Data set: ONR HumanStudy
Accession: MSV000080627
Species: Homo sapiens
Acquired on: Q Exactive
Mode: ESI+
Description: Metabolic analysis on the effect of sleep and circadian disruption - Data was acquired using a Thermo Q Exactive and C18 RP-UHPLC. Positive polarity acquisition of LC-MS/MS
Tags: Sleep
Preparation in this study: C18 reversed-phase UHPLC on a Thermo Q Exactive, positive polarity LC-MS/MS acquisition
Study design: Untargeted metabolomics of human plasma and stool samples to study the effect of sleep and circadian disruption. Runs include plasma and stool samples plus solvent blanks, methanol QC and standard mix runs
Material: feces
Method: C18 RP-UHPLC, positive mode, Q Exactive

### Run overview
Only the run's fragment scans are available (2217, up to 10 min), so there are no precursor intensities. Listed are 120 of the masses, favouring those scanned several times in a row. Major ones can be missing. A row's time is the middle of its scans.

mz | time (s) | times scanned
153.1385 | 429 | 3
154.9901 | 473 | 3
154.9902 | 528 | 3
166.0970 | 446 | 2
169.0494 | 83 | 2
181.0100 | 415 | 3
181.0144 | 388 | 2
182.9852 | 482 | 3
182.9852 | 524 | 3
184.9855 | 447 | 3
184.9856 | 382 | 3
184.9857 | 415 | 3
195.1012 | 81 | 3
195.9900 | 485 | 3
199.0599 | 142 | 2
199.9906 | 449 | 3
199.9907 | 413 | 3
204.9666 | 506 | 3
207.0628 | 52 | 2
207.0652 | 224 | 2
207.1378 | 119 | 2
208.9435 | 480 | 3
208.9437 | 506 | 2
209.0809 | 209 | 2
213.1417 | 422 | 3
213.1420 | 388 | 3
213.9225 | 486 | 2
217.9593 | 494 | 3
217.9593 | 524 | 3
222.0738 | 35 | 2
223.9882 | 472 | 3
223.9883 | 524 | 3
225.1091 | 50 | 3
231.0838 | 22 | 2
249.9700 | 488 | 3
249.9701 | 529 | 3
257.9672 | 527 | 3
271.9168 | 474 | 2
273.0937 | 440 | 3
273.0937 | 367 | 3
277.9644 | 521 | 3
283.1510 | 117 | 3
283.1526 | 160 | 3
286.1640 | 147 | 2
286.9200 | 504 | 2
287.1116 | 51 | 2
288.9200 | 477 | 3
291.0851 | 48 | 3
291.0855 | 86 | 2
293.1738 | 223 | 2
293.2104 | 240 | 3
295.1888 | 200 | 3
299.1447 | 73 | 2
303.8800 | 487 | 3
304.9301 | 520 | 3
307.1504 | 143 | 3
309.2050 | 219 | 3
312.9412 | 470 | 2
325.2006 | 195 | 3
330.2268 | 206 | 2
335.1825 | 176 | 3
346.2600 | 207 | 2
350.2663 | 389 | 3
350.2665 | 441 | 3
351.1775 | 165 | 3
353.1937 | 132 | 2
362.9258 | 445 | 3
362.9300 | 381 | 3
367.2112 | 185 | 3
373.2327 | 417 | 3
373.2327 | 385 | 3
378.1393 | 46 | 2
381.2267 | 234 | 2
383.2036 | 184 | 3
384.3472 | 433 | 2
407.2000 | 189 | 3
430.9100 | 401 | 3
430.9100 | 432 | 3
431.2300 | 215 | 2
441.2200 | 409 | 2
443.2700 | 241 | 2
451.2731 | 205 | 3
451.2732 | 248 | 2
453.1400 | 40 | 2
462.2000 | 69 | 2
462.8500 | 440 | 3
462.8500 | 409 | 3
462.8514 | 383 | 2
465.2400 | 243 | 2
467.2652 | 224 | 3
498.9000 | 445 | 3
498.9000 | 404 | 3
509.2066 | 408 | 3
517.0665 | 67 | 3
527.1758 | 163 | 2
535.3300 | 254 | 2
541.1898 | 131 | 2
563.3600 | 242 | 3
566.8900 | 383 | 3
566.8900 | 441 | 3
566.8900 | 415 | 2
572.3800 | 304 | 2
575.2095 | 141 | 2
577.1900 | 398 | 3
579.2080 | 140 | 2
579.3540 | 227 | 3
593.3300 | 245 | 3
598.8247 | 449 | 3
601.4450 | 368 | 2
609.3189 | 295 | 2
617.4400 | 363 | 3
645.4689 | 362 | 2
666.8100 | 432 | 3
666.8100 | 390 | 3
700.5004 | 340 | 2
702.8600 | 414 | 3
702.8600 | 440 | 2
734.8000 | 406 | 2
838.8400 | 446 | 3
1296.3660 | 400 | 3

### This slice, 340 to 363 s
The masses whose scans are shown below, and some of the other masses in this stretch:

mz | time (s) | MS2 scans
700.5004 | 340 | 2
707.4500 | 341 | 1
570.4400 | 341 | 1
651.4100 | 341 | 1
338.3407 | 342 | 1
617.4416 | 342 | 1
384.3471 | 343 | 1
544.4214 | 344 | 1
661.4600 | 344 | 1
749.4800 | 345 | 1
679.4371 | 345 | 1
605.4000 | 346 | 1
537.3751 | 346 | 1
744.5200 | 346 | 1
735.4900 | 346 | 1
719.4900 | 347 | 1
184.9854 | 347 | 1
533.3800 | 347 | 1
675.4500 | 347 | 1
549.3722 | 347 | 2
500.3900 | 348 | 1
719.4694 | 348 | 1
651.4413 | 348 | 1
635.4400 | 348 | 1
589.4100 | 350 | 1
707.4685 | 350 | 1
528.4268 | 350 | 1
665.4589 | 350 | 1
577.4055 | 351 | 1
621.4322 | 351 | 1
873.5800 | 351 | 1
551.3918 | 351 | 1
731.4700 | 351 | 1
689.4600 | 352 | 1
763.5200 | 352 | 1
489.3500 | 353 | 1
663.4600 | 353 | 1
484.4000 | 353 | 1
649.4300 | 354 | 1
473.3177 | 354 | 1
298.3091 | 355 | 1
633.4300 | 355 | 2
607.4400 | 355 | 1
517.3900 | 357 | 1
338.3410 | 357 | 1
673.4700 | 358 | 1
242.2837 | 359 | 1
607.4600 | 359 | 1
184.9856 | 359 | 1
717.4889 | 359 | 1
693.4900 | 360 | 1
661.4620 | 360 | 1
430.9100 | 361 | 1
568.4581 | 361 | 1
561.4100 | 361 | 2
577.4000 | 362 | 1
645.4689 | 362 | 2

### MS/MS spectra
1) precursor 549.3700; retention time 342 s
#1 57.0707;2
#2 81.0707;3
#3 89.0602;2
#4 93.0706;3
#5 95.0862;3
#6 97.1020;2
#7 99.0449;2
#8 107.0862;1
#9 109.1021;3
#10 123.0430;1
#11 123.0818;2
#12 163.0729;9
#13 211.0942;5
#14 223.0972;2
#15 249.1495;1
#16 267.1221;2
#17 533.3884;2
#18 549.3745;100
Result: Ion C30H54NaO7+, likely [M+Na]+ of C30H54O7; structure open. This ion alone may not settle the call. Estimated probability 0.79.
Peak formulas, by exact mass:
- m/z 549.3745 C30H54NaO7+ precursor
- m/z 249.1495 C15H21O3+
- m/z 223.0972 C12H15O4+
- m/z 211.0942 C9H16NaO4+
- m/z 163.0729 C8H12NaO2+
- m/z 109.1021 C8H13+
- m/z 107.0862 C8H11+
- m/z 99.0449 C5H7O2+
- m/z 97.1020 C7H13+
- m/z 95.0862 C7H11+
- m/z 93.0706 C7H9+
- m/z 81.0707 C6H9+
- m/z 57.0707 C4H9+

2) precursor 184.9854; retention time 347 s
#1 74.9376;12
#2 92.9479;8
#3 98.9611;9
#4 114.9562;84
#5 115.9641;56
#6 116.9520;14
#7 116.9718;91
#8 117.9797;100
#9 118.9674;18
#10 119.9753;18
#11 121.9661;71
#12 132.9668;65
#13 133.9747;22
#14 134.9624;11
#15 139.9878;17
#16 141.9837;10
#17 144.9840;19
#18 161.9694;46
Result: Likely inorganic or metal-containing ion. Estimated probability 0.80.

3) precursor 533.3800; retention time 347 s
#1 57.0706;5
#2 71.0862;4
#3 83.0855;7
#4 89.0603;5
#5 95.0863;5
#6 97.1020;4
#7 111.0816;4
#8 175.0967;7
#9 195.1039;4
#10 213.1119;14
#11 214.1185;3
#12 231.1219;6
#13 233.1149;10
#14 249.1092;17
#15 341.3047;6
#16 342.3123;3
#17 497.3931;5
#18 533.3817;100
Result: Best ion formula, uncertain: C30H54NaO6+. This ion alone may not settle the call. Estimated probability 0.68.
Peak formulas, by exact mass:
- m/z 533.3817 C30H54NaO6+ precursor
- m/z 341.3047 C21H41O3+ (C9H13NaO3 lost)
- m/z 249.1092 C12H18NaO4+
- m/z 213.1119 C11H17O4+
- m/z 175.0967 C8H15O4+
- m/z 111.0816 C7H11O+
- m/z 97.1020 C7H13+
- m/z 95.0863 C7H11+
- m/z 83.0855 C6H11+
- m/z 71.0862 C5H11+
- m/z 57.0706 C4H9+

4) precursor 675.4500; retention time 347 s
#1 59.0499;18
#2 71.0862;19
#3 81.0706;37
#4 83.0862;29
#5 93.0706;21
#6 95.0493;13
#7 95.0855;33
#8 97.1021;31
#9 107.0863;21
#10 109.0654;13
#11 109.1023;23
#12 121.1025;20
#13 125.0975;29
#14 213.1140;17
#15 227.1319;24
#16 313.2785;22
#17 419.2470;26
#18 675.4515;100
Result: Low-mass fragments fit 121.1025 C9H13+, 109.1023 C8H13+, 107.0863 C8H11+, 97.1021 C7H13+, 95.0855 C7H11+, 93.0706 C7H9+, 83.0862 C6H11+, 81.0706 C6H9+, 71.0862 C5H11+, 59.0499 C3H7O+. No formula scored well. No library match.

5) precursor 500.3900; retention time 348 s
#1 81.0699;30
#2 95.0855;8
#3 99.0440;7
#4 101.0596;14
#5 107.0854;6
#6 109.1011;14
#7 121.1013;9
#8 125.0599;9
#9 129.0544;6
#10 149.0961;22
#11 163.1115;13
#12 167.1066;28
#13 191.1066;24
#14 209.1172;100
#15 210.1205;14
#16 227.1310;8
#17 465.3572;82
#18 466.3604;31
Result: Ion C28H54NO6+, likely [M+NH4]+ of C28H50O6; structure open. This scan alone may not settle the call. Estimated probability 0.84.
Peak formulas, by exact mass:
- m/z 465.3572 C28H49O5+ (H2O + NH3 lost)
- m/z 209.1172 C12H17O3+
- m/z 191.1066 C12H15O2+
- m/z 167.1066 C10H15O2+
- m/z 163.1115 C11H15O+
- m/z 149.0961 C10H13O+
- m/z 129.0544 C6H9O3+
- m/z 125.0599 C7H9O2+
- m/z 121.1013 C9H13+
- m/z 109.1011 C8H13+
- m/z 107.0854 C8H11+
- m/z 101.0596 C5H9O2+
- m/z 99.0440 C5H7O2+
- m/z 95.0855 C7H11+
- m/z 81.0699 C6H9+

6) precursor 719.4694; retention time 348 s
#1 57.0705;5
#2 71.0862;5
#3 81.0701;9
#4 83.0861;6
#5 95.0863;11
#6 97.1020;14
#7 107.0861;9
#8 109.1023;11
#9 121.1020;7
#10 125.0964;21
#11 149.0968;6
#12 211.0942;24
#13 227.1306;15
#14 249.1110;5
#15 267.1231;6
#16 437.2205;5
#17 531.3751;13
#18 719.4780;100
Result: Low-mass fragments fit 121.1020 C9H13+, 109.1023 C8H13+, 107.0861 C8H11+, 97.1020 C7H13+, 95.0863 C7H11+, 83.0861 C6H11+, 81.0701 C6H9+, 71.0862 C5H11+, 57.0705 C4H9+. No formula scored well. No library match.

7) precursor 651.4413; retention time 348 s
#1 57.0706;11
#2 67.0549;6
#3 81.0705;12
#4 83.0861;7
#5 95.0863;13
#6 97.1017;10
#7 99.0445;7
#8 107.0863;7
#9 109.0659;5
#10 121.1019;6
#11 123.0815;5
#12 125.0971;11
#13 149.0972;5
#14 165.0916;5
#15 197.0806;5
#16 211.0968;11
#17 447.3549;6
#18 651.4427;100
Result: Best ion formula, uncertain: C35H64NaO9+.
Peak formulas, by exact mass:
- m/z 651.4427 C35H64NaO9+ precursor
- m/z 211.0968 C11H15O4+
- m/z 197.0806 C10H13O4+
- m/z 165.0916 C10H13O2+
- m/z 149.0972 C10H13O+
- m/z 121.1019 C9H13+
- m/z 109.0659 C7H9O+
- m/z 107.0863 C8H11+
- m/z 99.0445 C5H7O2+
- m/z 97.1017 C7H13+
- m/z 95.0863 C7H11+
- m/z 83.0861 C6H11+
- m/z 81.0705 C6H9+
- m/z 67.0549 C5H7+
- m/z 57.0706 C4H9+

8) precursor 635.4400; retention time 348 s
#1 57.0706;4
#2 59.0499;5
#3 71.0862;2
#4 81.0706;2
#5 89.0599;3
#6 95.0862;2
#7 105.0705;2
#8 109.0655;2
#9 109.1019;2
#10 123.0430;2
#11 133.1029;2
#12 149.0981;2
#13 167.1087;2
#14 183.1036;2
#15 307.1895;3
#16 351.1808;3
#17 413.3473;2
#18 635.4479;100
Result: Low-mass fragments fit 109.1019 C8H13+, 105.0705 C8H9+, 95.0862 C7H11+, 89.0599 C4H9O2+, 81.0706 C6H9+, 71.0862 C5H11+, 59.0499 C3H7O+, 57.0706 C4H9+. Possible markers: 89.0599 (polyethylene glycol unit). No formula scored well. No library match.

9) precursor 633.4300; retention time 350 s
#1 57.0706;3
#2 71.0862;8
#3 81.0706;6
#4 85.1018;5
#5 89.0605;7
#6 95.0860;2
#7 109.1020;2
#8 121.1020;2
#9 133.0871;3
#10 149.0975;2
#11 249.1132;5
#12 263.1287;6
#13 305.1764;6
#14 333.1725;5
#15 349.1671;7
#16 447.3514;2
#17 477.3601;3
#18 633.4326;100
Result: Low-mass fragments fit 121.1020 C9H13+, 109.1020 C8H13+, 95.0860 C7H11+, 89.0605 C4H9O2+, 85.1018 C6H13+, 81.0706 C6H9+, 71.0862 C5H11+, 57.0706 C4H9+. Possible markers: 89.0605 (polyethylene glycol unit). No formula scored well. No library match.

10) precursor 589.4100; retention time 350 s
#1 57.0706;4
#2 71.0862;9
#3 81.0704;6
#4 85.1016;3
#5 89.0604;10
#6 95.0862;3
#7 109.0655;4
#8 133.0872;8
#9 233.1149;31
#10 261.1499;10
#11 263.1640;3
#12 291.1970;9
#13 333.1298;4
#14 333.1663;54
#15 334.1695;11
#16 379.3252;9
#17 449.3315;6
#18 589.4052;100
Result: Best ion formula, uncertain: C33H58NaO7+. This scan alone may not settle the call. Estimated probability 0.75.
Peak formulas, by exact mass:
- m/z 589.4052 C33H58NaO7+ precursor
- m/z 333.1663 C17H26NaO5+
- m/z 333.1298 C16H22NaO6+
- m/z 291.1970 C18H27O3+
- m/z 263.1640 C16H23O3+
- m/z 261.1499 C16H21O3+
- m/z 109.0655 C7H9O+
- m/z 95.0862 C7H11+
- m/z 85.1016 C6H13+
- m/z 81.0704 C6H9+
- m/z 71.0862 C5H11+
- m/z 57.0706 C4H9+

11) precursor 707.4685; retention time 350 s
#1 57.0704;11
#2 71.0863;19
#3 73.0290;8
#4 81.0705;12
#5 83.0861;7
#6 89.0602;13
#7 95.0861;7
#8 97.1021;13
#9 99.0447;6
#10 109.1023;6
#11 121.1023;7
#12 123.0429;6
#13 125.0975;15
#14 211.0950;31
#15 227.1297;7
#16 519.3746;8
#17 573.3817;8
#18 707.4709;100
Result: Low-mass fragments fit 121.1023 C9H13+, 109.1023 C8H13+, 97.1021 C7H13+, 95.0861 C7H11+, 89.0602 C4H9O2+, 83.0861 C6H11+, 81.0705 C6H9+, 73.0290 C3H5O2+, 71.0863 C5H11+, 57.0704 C4H9+. Possible markers: 89.0602 (polyethylene glycol unit). No formula scored well. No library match.

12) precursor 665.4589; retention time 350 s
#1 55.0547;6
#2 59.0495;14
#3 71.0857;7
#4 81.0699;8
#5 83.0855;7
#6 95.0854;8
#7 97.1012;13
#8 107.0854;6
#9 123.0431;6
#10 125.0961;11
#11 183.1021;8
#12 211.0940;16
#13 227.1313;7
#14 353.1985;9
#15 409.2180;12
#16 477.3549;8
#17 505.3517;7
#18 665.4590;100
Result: Best ion formula, uncertain: C36H66NaO9+.
Peak formulas, by exact mass:
- m/z 665.4590 C36H66NaO9+ precursor
- m/z 505.3517 C28H50NaO6+ (C8H16O3 lost)
- m/z 409.2180 C20H34NaO7+
- m/z 353.1985 C19H29O6+
- m/z 211.0940 C9H16NaO4+
- m/z 183.1021 C10H15O3+
- m/z 123.0431 C7H7O2+
- m/z 107.0854 C8H11+
- m/z 97.1012 C7H13+
- m/z 95.0854 C7H11+
- m/z 83.0855 C6H11+
- m/z 81.0699 C6H9+
- m/z 71.0857 C5H11+
- m/z 59.0495 C3H7O+
- m/z 55.0547 C4H7+

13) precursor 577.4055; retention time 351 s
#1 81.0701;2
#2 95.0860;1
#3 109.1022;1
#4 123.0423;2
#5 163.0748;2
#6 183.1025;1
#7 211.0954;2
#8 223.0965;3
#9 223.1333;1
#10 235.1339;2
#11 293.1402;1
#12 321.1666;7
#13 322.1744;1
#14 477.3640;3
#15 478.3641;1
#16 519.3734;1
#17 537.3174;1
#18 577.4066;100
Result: Ion C32H58NaO7+, likely [M+Na]+ of C32H58O7; structure open. Estimated probability 0.93.
Peak formulas, by exact mass:
- m/z 577.4066 C32H58NaO7+ precursor
- m/z 321.1666 C16H26NaO5+
- m/z 293.1402 C16H21O5+
- m/z 235.1339 C14H19O3+
- m/z 223.1333 C13H19O3+
- m/z 223.0965 C12H15O4+
- m/z 183.1025 C10H15O3+
- m/z 163.0748 C10H11O2+
- m/z 123.0423 C5H8NaO2+
- m/z 109.1022 C8H13+
- m/z 95.0860 C7H11+
- m/z 81.0701 C6H9+

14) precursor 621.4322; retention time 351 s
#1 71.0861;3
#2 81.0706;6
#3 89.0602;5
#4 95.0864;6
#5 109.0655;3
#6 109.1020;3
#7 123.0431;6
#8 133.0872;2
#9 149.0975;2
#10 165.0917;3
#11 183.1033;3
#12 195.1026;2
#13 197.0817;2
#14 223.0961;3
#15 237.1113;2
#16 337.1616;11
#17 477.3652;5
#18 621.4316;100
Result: Low-mass fragments fit 109.1020 C8H13+, 95.0864 C7H11+, 89.0602 C4H9O2+, 81.0706 C6H9+, 71.0861 C5H11+. Possible markers: 89.0602 (polyethylene glycol unit). No formula scored well. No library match.

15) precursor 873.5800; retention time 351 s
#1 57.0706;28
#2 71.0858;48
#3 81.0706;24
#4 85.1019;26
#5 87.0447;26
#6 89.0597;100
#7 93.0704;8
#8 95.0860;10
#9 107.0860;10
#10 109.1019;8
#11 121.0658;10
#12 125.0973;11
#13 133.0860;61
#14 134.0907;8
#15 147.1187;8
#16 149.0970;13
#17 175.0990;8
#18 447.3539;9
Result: Low-mass fragments fit 149.0970 C10H13O+, 109.1019 C8H13+, 107.0860 C8H11+, 95.0860 C7H11+, 93.0704 C7H9+, 89.0597 C4H9O2+, 87.0447 C4H7O2+, 85.1019 C6H13+, 81.0706 C6H9+, 71.0858 C5H11+, 57.0706 C4H9+. Possible markers: 89.0597 (polyethylene glycol unit). No formula scored well. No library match.

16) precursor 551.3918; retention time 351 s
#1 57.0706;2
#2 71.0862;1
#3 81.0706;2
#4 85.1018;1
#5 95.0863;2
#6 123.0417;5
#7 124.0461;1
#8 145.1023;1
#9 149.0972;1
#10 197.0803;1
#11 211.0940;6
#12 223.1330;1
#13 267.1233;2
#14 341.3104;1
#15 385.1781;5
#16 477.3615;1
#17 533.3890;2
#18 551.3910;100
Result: Best ion formula, uncertain: C30H56NaO7+.
Peak formulas, by exact mass:
- m/z 551.3910 C30H56NaO7+ precursor
- m/z 477.3615 C29H49O5+
- m/z 267.1233 C14H19O5+
- m/z 223.1330 C13H19O3+
- m/z 211.0940 C9H16NaO4+
- m/z 197.0803 C10H13O4+
- m/z 149.0972 C10H13O+
- m/z 145.1023 C11H13+
- m/z 123.0417 C5H8NaO2+
- m/z 95.0863 C7H11+
- m/z 85.1018 C6H13+
- m/z 81.0706 C6H9+
- m/z 71.0862 C5H11+
- m/z 57.0706 C4H9+

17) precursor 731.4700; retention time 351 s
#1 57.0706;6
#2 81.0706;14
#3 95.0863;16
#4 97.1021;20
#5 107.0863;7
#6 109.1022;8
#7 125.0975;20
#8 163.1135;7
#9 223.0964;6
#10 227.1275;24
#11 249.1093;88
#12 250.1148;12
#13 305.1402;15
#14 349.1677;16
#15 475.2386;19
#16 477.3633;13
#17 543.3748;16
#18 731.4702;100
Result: Low-mass fragments fit 109.1022 C8H13+, 107.0863 C8H11+, 97.1021 C7H13+, 95.0863 C7H11+, 81.0706 C6H9+, 57.0706 C4H9+. No formula scored well. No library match.

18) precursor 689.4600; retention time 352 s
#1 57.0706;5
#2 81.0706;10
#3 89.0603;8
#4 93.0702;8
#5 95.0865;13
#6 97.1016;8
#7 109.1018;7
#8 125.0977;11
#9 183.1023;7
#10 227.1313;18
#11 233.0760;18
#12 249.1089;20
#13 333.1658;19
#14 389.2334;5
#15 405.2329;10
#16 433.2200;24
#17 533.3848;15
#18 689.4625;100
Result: Low-mass fragments fit 109.1018 C8H13+, 97.1016 C7H13+, 95.0865 C7H11+, 93.0702 C7H9+, 89.0603 C4H9O2+, 81.0706 C6H9+, 57.0706 C4H9+. Possible markers: 89.0603 (polyethylene glycol unit). No formula scored well. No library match.

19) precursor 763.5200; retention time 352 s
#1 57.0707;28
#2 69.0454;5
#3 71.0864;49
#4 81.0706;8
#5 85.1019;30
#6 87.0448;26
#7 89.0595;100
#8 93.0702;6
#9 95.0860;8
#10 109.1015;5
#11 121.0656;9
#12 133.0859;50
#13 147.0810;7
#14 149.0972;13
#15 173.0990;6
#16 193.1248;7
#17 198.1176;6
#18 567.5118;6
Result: Ion C40H75O13+, likely [M+H]+ of C40H74O13; structure open. Estimated probability 0.72.
Possible structures for C40H74O13 [M+H]+ (probability):
- CCCCCCCCCCc1ccc(OCCOCCOCCOCCOCCOCCOCCOCCOCCOCCOCCOCCO)cc1 (in silico), p=0.09
- CCCCCCCCCc1cc(C)ccc1OCCOCCOCCOCCOCCOCCOCCOCCOCCOCCOCCOCCO, p=0.04
- not listed, p=0.87
Peak formulas, by exact mass:
- m/z 149.0972 C10H13O+
- m/z 147.0810 C10H11O+
- m/z 133.0859 C6H13O3+
- m/z 121.0656 C8H9O+
- m/z 109.1015 C8H13+
- m/z 95.0860 C7H11+
- m/z 93.0702 C7H9+
- m/z 89.0595 C4H9O2+
- m/z 87.0448 C4H7O2+
- m/z 85.1019 C6H13+
- m/z 81.0706 C6H9+
- m/z 71.0864 C5H11+
- m/z 57.0707 C4H9+

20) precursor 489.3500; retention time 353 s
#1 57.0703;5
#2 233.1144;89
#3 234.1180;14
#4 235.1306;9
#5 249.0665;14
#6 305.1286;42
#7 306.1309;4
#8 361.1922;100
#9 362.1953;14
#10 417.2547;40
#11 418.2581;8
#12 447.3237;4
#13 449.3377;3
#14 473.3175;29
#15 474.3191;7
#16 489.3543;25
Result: Best ion formula, uncertain: C28H50NaO5+. This scan alone may not settle the call. Some main peaks are unassigned, so the spectrum may be mixed.

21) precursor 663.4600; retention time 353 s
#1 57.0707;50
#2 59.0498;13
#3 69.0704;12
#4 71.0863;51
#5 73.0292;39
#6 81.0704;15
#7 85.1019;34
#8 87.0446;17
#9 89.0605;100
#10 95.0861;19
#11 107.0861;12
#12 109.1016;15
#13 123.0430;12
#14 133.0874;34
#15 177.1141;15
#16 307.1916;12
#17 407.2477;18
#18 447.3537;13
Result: Low-mass fragments fit 109.1016 C8H13+, 107.0861 C8H11+, 95.0861 C7H11+, 89.0605 C4H9O2+, 87.0446 C4H7O2+, 85.1019 C6H13+, 81.0704 C6H9+, 73.0292 C3H5O2+, 71.0863 C5H11+, 69.0704 C5H9+, 59.0498 C3H7O+, 57.0707 C4H9+. Possible markers: 89.0605 (polyethylene glycol unit). No formula scored well. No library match.

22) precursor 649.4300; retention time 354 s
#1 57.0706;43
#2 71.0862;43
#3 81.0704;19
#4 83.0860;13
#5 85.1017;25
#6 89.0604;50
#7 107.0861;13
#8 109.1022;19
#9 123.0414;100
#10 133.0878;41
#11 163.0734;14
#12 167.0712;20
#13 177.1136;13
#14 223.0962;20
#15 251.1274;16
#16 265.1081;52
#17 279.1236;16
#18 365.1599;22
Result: Low-mass fragments fit 109.1022 C8H13+, 107.0861 C8H11+, 89.0604 C4H9O2+, 85.1017 C6H13+, 83.0860 C6H11+, 81.0704 C6H9+, 71.0862 C5H11+, 57.0706 C4H9+. Possible markers: 89.0604 (polyethylene glycol unit). No formula scored well. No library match.

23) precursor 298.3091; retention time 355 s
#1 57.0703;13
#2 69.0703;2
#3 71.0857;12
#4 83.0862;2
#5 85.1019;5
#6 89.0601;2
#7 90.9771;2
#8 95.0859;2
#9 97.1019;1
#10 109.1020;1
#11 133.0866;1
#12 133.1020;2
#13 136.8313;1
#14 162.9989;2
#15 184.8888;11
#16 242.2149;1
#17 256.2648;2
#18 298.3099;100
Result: Ion C19H40NO+, likely [M+H]+ of C19H39NO; structure open. Estimated probability 0.78.
Peak formulas, by exact mass:
- m/z 298.3099 C19H40NO+ precursor
- m/z 256.2648 C16H34NO+ (C3H6 lost)
- m/z 109.1020 C8H13+
- m/z 97.1019 C7H13+
- m/z 95.0859 C7H11+
- m/z 85.1019 C6H13+
- m/z 83.0862 C6H11+
- m/z 71.0857 C5H11+
- m/z 69.0703 C5H9+
- m/z 57.0703 C4H9+

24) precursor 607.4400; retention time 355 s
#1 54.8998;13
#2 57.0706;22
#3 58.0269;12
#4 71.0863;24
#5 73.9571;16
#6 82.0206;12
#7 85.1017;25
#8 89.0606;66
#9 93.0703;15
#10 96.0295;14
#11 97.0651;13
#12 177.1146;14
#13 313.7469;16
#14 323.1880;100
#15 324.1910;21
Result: Best ion formula, uncertain: C32H63O10+. Estimated probability 0.53.
Peak formulas, by exact mass:
- m/z 323.1880 C18H27O5+
- m/z 97.0651 C6H9O+
- m/z 93.0703 C7H9+
- m/z 89.0606 C4H9O2+
- m/z 85.1017 C6H13+
- m/z 71.0863 C5H11+
- m/z 57.0706 C4H9+

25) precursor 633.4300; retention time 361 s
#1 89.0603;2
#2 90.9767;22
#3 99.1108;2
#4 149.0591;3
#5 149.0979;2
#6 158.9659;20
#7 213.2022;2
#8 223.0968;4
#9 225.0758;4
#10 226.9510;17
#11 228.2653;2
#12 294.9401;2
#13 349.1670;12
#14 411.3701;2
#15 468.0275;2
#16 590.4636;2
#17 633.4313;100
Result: Best ion formula, uncertain: C35H62NaO8+. This ion alone may not settle the call.

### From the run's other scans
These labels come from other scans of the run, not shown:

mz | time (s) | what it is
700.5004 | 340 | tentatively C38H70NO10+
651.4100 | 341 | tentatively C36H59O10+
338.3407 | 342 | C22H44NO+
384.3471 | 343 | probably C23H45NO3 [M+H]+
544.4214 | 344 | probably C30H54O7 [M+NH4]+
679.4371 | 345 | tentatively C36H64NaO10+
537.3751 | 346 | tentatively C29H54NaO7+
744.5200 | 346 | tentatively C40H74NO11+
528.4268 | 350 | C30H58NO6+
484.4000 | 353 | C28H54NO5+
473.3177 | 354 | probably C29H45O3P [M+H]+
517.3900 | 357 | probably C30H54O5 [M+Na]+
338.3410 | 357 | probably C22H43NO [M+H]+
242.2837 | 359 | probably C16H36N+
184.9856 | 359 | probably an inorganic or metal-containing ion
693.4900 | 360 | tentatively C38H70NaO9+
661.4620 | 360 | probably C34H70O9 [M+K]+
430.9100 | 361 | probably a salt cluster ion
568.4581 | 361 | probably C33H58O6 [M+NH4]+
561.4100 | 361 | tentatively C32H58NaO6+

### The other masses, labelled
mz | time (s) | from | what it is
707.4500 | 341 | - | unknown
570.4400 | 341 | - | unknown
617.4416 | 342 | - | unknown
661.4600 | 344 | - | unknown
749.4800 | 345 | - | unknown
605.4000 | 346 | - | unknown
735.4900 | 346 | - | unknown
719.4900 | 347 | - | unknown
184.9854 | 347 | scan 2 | probably an inorganic or metal-containing ion
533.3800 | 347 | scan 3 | tentatively C30H54NaO6+, in a PEG-type series, so probably a contaminant
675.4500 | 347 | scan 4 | unknown
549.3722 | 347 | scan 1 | probably C30H54O7 [M+Na]+
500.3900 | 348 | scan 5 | probably C28H50O6 [M+NH4]+
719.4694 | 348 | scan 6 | unknown
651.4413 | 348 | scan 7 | tentatively C35H64NaO9+
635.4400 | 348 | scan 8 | unknown
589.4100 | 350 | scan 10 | tentatively C33H58NaO7+
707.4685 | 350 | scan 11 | unknown
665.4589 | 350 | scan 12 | tentatively C36H66NaO9+, in a PEG-type series, so probably a contaminant
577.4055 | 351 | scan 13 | probably C32H58O7 [M+Na]+, in a PEG-type series, so probably a contaminant
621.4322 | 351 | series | probably a PEG-type polymer or detergent, one of a series 44.026 Da apart in neutral mass
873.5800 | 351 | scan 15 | unknown
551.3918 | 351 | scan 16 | tentatively C30H56NaO7+
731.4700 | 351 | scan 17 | unknown
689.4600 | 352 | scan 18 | unknown
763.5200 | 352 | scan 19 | probably C40H74O13 [M+H]+
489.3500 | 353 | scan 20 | tentatively C28H50NaO5+ (the spectrum may be mixed), in a PEG-type series, so probably a contaminant
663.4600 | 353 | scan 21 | unknown
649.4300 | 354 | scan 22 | unknown
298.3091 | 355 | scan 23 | probably C19H39NO [M+H]+
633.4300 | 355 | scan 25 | tentatively C35H62NaO8+
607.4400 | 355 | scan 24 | tentatively C32H63O10+
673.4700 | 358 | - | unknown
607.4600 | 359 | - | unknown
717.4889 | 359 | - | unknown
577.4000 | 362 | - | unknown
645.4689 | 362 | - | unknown